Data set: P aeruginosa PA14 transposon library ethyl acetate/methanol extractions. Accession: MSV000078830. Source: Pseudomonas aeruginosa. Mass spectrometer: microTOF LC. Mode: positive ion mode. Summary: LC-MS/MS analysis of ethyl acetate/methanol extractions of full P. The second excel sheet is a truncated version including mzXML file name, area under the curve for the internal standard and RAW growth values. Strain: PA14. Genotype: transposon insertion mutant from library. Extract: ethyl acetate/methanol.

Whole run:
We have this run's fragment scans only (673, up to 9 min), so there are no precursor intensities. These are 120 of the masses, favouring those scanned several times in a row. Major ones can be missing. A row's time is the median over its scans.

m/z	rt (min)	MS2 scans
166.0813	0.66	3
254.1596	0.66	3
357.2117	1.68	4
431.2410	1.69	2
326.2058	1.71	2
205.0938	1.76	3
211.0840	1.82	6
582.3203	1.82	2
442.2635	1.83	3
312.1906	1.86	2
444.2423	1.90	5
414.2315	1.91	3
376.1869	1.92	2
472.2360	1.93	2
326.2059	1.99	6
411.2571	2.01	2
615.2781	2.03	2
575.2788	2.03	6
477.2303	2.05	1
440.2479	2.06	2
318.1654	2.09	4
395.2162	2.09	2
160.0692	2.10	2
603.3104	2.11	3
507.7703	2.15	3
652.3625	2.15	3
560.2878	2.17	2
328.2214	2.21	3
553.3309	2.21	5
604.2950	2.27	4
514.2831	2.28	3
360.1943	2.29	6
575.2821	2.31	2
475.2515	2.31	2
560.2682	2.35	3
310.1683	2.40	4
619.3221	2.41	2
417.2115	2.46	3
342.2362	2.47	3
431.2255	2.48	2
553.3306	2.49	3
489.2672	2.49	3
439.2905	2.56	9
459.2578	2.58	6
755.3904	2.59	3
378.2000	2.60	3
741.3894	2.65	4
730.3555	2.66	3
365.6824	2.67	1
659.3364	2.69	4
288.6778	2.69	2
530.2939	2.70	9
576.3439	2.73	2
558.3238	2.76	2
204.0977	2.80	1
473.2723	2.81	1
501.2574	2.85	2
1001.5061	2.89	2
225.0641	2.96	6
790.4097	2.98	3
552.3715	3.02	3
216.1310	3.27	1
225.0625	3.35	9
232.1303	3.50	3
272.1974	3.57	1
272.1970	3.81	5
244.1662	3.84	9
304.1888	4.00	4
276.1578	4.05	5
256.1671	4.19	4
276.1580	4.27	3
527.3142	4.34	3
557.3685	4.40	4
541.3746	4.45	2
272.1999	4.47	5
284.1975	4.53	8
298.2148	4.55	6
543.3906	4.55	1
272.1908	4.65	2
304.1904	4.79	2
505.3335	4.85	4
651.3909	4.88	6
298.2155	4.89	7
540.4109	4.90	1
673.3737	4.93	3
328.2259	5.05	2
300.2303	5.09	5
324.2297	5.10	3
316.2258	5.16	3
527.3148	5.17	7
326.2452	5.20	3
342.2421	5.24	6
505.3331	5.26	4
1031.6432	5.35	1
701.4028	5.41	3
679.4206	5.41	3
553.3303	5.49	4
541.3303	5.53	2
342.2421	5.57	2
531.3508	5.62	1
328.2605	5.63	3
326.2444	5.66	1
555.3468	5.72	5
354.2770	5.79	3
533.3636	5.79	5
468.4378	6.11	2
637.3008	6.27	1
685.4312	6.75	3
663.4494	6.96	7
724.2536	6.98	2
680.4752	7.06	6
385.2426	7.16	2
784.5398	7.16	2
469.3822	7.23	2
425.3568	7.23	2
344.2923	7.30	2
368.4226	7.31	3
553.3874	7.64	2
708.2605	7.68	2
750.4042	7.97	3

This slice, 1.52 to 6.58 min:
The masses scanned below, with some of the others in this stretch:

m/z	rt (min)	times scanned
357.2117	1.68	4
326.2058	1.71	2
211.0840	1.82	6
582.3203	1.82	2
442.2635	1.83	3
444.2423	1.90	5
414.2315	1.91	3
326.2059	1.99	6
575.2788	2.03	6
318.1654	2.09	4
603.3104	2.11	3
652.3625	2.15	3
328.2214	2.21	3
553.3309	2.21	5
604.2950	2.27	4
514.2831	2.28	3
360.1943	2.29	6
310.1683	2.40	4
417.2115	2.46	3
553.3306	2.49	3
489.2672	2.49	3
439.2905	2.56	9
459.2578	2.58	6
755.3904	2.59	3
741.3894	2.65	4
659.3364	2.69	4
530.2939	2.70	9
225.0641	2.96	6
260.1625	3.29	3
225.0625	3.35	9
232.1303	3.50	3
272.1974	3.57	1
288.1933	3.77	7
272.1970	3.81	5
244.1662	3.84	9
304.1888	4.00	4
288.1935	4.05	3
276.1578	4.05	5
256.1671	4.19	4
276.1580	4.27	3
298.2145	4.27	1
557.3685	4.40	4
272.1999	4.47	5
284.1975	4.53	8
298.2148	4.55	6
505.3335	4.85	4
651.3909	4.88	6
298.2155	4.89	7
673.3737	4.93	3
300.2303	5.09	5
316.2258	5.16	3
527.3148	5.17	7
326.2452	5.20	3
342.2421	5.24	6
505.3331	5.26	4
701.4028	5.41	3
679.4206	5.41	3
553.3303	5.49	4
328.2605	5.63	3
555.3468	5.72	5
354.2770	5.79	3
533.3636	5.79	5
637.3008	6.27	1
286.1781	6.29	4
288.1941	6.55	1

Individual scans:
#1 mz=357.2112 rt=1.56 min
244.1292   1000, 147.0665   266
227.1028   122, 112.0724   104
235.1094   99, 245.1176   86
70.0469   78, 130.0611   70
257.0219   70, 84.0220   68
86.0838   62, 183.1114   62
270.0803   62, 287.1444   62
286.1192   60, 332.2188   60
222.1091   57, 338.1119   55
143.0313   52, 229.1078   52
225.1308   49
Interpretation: Ion C16H29N4O5+, likely [M+H]+ of C16H28N4O5; structure open. This scan alone may not settle the call.
Structure candidates for C16H28N4O5 [M+H]+, most likely first: Ile-Pro-Gln, CCC(C)C(N)C(=O)N1CCCC1C(=O)NC(CCC(N)=O)C(=O)O, p=0.10 | Leu-Pro-Gln, CC(C)CC(N)C(=O)N1CCCC1C(=O)NC(CCC(N)=O)C(=O)O, p=0.07 | none of these, p=0.83
Peak formulas, by exact mass: 130.0611 C4H8N3O2+ | 183.1114 C9H15N2O2+ | 222.1091 C7H16N3O5+ | 227.1028 C10H15N2O4+ | 229.1078 C11H17O5+ | 244.1292 C10H18N3O4+

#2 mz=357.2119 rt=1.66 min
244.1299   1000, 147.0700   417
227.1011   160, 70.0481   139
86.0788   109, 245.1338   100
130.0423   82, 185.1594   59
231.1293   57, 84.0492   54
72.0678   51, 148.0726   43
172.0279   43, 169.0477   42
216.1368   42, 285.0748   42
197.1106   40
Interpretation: Ion C16H29N4O5+, likely [M+H]+ of C16H28N4O5; structure open. This scan alone may not settle the call.
Structure candidates for C16H28N4O5 [M+H]+, most likely first: Ile-Pro-Gln, CCC(C)C(N)C(=O)N1CCCC1C(=O)NC(CCC(N)=O)C(=O)O, p=0.10 | Leu-Pro-Gln, CC(C)CC(N)C(=O)N1CCCC1C(=O)NC(CCC(N)=O)C(=O)O, p=0.07 | none of these, p=0.83
Peak formulas, by exact mass: 227.1011 C10H15N2O4+ | 244.1299 C10H18N3O4+

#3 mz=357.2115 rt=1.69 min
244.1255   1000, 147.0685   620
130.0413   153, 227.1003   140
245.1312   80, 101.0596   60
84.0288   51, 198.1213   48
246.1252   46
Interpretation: Ion formula probably C16H29N4O5+. This scan alone may not settle the call. Much of the strong signal is not assigned to this ion.

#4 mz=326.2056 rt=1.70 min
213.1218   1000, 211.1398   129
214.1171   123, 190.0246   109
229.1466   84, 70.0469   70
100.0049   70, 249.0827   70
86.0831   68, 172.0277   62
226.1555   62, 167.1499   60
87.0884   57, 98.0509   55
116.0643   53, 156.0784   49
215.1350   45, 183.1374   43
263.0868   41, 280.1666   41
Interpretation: Ion formula probably C16H28N3O4+.
Structure candidates for C16H27N3O4 [M+H]+, most likely first: Ile-Pro-Pro, CCC(C)C(N)C(=O)N1CCCC1C(=O)N1CCCC1C(=O)O, p=0.44 | none of these, p=0.56
Peak formulas, by exact mass: 183.1374 C11H19O2+ | 213.1218 C10H17N2O3+ | 214.1171 C9H16N3O3+ | 226.1555 C11H20N3O2+ | 280.1666 C14H22N3O3+

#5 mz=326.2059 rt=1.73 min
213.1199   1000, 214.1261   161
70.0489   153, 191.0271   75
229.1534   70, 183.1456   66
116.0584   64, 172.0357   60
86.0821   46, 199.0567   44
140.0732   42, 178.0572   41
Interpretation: Ion formula probably C16H28N3O4+. This scan alone may not settle the call. Much of the strong signal is not assigned to this ion.

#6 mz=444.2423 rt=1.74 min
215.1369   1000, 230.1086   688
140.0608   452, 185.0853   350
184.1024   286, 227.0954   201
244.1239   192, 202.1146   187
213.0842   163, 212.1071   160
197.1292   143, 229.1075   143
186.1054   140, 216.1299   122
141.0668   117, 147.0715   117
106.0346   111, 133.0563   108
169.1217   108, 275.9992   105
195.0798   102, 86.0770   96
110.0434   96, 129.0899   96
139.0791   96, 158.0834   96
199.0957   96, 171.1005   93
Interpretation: Ion formula probably C19H34N5O7+. This scan alone may not settle the call.
Peak formulas, by exact mass: 110.0434 C2H8NO4+ | 129.0899 C7H13O2+ | 169.1217 C10H17O2+ | 171.1005 C9H15O3+ | 195.0798 C14H11O+ | 197.1292 C10H17N2O2+ | 212.1071 C14H14NO+ | 213.0842 C4H13N4O6+ | 227.0954 C12H11N4O+ | 244.1239 C5H18N5O6+

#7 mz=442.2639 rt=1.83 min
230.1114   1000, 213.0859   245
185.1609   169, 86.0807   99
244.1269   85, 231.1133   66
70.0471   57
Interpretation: Ion C20H36N5O6+, likely [M+H]+ of C20H35N5O6; structure open.
Structure candidates for C20H35N5O6 [M+H]+, most likely first: CCC(C)C(N)C(=O)NC(C(=O)N1CCCC1C(=O)NC(CC(N)=O)C(=O)O)C(C)C (in silico), p=0.10 | CC(C)CC(N)C(=O)NC(C(=O)N1CCCC1C(=O)NC(CC(N)=O)C(=O)O)C(C)C (in silico), p=0.05 | none of these, p=0.85
Peak formulas, by exact mass: 213.0859 C9H13N2O4+

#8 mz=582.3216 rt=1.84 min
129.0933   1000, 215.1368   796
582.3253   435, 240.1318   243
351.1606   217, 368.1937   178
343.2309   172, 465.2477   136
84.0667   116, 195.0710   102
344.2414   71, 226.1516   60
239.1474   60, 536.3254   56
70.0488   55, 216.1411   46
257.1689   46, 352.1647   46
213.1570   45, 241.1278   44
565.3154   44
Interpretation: Ion C26H44N7O8+, likely [M+H]+ of C26H43N7O8; structure open. This scan alone may not settle the call.
Peak formulas, by exact mass: 226.1516 C6H20N5O4+ | 351.1606 C11H23N6O7+ | 368.1937 C16H26N5O5+ | 582.3253 C26H44N7O8+ (precursor)

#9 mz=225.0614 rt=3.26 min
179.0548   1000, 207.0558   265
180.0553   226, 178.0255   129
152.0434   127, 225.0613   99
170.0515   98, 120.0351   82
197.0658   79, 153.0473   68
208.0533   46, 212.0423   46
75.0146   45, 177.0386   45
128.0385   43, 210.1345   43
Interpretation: Ion formula probably C8H9N4O4+.
Peak formulas, by exact mass: 177.0386 C7H5N4O2+ | 178.0255 C7H4N3O3+ | 179.0548 C7H7N4O2+ | 197.0658 C7H9N4O3+ | 225.0613 C8H9N4O4+ (precursor)

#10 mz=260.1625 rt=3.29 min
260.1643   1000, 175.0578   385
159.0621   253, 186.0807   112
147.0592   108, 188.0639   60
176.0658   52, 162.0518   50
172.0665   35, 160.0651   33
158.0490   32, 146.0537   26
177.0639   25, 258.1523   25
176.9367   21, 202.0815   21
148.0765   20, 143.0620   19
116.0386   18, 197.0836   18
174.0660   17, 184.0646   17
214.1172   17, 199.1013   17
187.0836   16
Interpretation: Ion formula probably C16H22NO2+.

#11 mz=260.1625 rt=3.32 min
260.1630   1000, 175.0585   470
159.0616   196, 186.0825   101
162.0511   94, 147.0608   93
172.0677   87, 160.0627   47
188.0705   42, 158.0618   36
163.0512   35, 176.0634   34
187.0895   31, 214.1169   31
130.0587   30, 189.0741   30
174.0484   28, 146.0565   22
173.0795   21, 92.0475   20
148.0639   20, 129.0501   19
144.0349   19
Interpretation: Ion formula probably C16H22NO2+.

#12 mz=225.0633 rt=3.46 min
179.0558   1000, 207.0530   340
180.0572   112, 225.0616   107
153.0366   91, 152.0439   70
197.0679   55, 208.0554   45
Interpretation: C13H8N2O2, seen as [M+H]+; assigned to phenazine-1-carboxylic acid, O=C(O)c1cccc2nc3ccccc3nc12.

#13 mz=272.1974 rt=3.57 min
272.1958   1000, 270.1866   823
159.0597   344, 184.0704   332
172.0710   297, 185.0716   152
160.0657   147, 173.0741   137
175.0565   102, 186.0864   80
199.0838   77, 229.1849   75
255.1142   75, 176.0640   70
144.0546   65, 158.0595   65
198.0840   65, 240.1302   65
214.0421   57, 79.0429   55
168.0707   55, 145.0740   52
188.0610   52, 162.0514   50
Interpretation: Probably not a sample metabolite as such: magnesium adduct ion, MgC13H27N3Na+. This scan alone may not settle the call.

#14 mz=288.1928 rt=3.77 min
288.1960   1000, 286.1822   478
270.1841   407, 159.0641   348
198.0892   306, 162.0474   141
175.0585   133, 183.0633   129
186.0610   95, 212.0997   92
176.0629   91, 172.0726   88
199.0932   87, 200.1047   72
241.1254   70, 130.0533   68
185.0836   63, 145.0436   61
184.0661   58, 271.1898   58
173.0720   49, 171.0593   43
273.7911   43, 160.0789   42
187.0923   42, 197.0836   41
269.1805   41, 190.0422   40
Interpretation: Ion formula probably C18H26NO2+.

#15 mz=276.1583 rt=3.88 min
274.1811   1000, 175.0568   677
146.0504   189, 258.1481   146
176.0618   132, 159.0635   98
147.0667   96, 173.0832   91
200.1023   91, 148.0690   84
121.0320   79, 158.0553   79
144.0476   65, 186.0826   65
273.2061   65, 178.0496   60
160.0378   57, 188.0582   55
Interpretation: Ion formula probably C16H22NO3+. This scan alone may not settle the call. Much of the strong signal is not assigned to this ion.

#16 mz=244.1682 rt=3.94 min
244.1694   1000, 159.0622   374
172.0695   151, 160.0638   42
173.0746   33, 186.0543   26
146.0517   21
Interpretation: Composition C16H22NO+; not identified further.

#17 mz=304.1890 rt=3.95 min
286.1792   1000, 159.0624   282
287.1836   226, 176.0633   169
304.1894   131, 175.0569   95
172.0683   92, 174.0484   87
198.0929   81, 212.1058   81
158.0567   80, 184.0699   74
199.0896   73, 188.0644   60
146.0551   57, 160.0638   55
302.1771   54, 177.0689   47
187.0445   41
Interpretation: Ion formula probably C18H26NO3+. This scan alone may not settle the call.
Peak formulas, by exact mass: 286.1792 C18H24NO2+ | 304.1894 C18H26NO3+ (precursor)

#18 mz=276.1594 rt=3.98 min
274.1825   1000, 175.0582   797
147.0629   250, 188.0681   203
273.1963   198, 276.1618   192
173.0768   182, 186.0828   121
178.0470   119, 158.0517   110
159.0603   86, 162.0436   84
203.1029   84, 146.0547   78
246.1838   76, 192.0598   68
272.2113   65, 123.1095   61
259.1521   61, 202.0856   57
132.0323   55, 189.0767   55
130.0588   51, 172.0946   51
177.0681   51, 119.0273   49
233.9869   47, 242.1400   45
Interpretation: Ion formula probably C16H22NO3+. Much of the strong signal is not assigned to this ion.

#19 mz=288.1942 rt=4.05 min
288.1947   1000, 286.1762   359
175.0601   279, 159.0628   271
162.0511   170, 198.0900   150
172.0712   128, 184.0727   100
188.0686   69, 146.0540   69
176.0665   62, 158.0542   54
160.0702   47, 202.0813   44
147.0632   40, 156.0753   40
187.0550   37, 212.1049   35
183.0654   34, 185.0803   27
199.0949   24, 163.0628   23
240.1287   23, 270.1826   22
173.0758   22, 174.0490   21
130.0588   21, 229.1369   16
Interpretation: Ion formula probably C18H26NO2+. This scan alone may not settle the call. Much of the strong signal is not assigned to this ion.

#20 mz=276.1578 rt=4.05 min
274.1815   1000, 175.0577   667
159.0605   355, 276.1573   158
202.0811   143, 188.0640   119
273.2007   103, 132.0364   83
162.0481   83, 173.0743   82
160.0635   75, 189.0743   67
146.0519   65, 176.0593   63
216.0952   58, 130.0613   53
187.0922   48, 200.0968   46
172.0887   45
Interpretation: Ion formula probably C16H22NO3+. Much of the strong signal is not assigned to this ion.

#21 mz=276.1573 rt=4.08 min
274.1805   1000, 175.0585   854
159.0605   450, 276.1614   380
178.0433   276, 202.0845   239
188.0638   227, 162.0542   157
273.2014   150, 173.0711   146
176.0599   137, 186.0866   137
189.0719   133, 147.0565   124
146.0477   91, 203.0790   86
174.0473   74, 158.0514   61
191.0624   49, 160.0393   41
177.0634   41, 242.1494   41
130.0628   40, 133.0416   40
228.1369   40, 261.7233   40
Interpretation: Ion formula probably C16H22NO3+. Much of the strong signal is not assigned to this ion.

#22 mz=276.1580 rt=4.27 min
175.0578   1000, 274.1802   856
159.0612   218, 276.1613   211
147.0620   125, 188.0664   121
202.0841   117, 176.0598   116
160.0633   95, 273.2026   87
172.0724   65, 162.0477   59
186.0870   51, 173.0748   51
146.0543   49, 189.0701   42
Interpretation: Ion formula probably C16H22NO3+. This scan alone may not settle the call. Much of the strong signal is not assigned to this ion.

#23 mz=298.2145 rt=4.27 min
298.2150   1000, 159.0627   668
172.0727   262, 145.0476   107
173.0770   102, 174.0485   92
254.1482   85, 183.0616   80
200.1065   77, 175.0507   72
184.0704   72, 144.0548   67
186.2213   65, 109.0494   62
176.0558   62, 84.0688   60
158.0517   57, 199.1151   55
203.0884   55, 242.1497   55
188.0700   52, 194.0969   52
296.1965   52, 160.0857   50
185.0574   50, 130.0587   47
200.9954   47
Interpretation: Ion formula probably C20H28NO+. This scan alone may not settle the call. Much of the strong signal is not assigned to this ion.

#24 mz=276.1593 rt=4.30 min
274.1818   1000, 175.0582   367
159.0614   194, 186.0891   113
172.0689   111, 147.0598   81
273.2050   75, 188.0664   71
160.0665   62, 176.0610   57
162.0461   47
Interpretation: Ion formula probably C16H22NO3+. This scan alone may not settle the call. Much of the strong signal is not assigned to this ion.

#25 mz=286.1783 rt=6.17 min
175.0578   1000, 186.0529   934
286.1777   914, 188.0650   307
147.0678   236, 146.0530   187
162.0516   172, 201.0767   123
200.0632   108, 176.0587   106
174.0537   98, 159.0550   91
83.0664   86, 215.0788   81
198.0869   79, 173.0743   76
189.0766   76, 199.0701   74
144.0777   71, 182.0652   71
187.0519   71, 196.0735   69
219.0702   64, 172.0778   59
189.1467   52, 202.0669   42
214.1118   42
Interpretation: Ion formula probably C18H24NO2+. This scan alone may not settle the call.

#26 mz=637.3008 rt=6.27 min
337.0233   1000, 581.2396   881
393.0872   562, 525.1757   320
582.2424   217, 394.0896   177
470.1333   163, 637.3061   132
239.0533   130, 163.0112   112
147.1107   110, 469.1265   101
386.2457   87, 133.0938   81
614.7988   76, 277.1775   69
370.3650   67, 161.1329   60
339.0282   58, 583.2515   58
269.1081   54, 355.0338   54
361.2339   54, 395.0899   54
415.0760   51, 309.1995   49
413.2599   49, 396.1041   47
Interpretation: Ion formula probably C33H51O8P2+.
Structure candidates for C33H50O8P2 [M+H]+, most likely first: CC(C)(C)c1ccc(OP2(=O)OCC3(CO2)COP(=O)(Oc2ccc(C(C)(C)C)cc2C(C)(C)C)OC3)c(C(C)(C)C)c1, p=0.47 | none of these, p=0.53
Peak formulas, by exact mass: 161.1329 C12H17+ | 277.1775 C17H25O3+ | 361.2339 C22H33O4+ | 393.0872 C15H23O8P2+ | 525.1757 C25H35O8P2+ | 581.2396 C29H43O8P2+ | 583.2515 C29H45O8P2+ | 637.3061 C33H51O8P2+ (precursor)

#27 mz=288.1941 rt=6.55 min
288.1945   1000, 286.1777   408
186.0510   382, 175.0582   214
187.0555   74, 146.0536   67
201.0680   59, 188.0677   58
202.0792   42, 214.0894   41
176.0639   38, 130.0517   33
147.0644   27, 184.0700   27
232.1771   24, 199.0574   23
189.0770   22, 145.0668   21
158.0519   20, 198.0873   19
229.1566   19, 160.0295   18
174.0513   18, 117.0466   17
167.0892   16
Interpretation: Ion formula probably C18H26NO2+. This scan alone may not settle the call.

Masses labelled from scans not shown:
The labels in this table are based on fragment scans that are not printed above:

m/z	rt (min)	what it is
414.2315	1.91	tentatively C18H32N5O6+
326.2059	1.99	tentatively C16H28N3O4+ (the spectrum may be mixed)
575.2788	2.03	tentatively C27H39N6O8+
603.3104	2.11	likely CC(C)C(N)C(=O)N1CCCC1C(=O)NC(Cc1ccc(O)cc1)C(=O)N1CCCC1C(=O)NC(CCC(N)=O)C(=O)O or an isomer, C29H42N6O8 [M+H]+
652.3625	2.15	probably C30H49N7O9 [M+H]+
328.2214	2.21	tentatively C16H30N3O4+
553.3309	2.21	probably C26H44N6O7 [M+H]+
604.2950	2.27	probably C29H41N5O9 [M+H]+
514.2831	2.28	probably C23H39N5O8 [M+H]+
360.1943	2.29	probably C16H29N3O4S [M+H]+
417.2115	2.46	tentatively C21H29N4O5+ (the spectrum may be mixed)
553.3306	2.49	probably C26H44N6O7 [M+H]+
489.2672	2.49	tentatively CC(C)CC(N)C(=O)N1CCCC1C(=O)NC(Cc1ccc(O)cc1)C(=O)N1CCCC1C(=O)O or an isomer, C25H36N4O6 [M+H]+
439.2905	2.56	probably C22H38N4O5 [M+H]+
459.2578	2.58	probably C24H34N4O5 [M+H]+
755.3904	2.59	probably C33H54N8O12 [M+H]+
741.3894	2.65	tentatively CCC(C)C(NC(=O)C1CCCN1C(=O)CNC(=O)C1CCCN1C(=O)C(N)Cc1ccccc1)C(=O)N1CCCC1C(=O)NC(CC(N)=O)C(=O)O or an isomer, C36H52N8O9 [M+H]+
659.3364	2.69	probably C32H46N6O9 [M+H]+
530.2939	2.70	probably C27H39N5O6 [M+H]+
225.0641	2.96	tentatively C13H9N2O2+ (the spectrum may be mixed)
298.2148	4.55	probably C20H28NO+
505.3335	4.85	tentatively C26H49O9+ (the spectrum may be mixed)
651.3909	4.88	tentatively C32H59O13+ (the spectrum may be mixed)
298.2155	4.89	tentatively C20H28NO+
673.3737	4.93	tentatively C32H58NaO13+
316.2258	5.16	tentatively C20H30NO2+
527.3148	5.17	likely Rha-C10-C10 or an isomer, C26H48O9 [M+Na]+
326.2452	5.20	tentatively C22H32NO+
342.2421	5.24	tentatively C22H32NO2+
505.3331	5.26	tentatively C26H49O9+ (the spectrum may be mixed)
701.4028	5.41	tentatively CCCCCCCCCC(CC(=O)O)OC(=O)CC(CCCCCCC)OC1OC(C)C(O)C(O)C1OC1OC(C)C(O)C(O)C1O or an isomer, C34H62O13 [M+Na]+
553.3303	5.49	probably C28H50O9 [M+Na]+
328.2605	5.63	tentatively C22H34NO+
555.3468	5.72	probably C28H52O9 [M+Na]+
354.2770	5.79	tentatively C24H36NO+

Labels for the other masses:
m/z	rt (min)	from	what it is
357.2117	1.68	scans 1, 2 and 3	probably C16H28N4O5 [M+H]+
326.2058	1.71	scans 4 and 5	tentatively C16H28N3O4+
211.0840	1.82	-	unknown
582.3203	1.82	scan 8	probably C26H43N7O8 [M+H]+
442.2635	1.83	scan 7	probably C20H35N5O6 [M+H]+
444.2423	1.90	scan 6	tentatively C19H34N5O7+
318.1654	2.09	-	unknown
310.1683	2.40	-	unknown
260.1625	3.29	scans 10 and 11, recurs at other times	tentatively C16H22NO2+ (perhaps background, or a peak's tail)
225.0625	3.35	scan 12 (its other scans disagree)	likely phenazine-1-carboxylic acid, C13H8N2O2 [M+H]+
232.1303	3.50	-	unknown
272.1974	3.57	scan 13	probably a magnesium adduct ion
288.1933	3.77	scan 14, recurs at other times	tentatively C18H26NO2+ (perhaps background, or a peak's tail)
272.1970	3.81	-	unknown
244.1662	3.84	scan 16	probably C16H22NO+
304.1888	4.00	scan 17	tentatively C18H26NO3+
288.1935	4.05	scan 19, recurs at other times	tentatively C18H26NO2+ (the spectrum may be mixed) (perhaps background, or a peak's tail)
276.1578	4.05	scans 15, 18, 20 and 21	tentatively C16H22NO3+ (the spectrum may be mixed)
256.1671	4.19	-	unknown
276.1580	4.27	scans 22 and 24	tentatively C16H22NO3+ (the spectrum may be mixed)
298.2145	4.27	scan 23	tentatively C20H28NO+ (the spectrum may be mixed)
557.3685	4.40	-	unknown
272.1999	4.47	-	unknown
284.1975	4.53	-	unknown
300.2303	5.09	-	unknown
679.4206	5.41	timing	probably [M+H]+ of the molecule that gives 701.4028 (C34H62O13)
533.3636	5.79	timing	probably [M+H]+ of the molecule that gives 555.3468 (C28H52O9)
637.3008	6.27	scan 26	tentatively C33H51O8P2+
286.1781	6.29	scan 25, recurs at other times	tentatively C18H24NO2+ (perhaps background, or a peak's tail)
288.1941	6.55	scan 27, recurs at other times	tentatively C18H26NO2+ (perhaps background, or a peak's tail)

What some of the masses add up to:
- At 5.41 min, 2 masses probably come from one molecule, tentatively CCCCCCCCCC(CC(=O)O)OC(=O)CC(CCCCCCC)OC1OC(C)C(O)C(O)C1OC1OC(C)C(O)C(O)C1O or an isomer (C34H62O13): 701.4028 [M+Na]+ and 679.4206 [M+H]+.
- At 5.72 min, 2 masses probably come from one molecule, C28H52O9: 555.3468 [M+Na]+ and 533.3636 [M+H]+.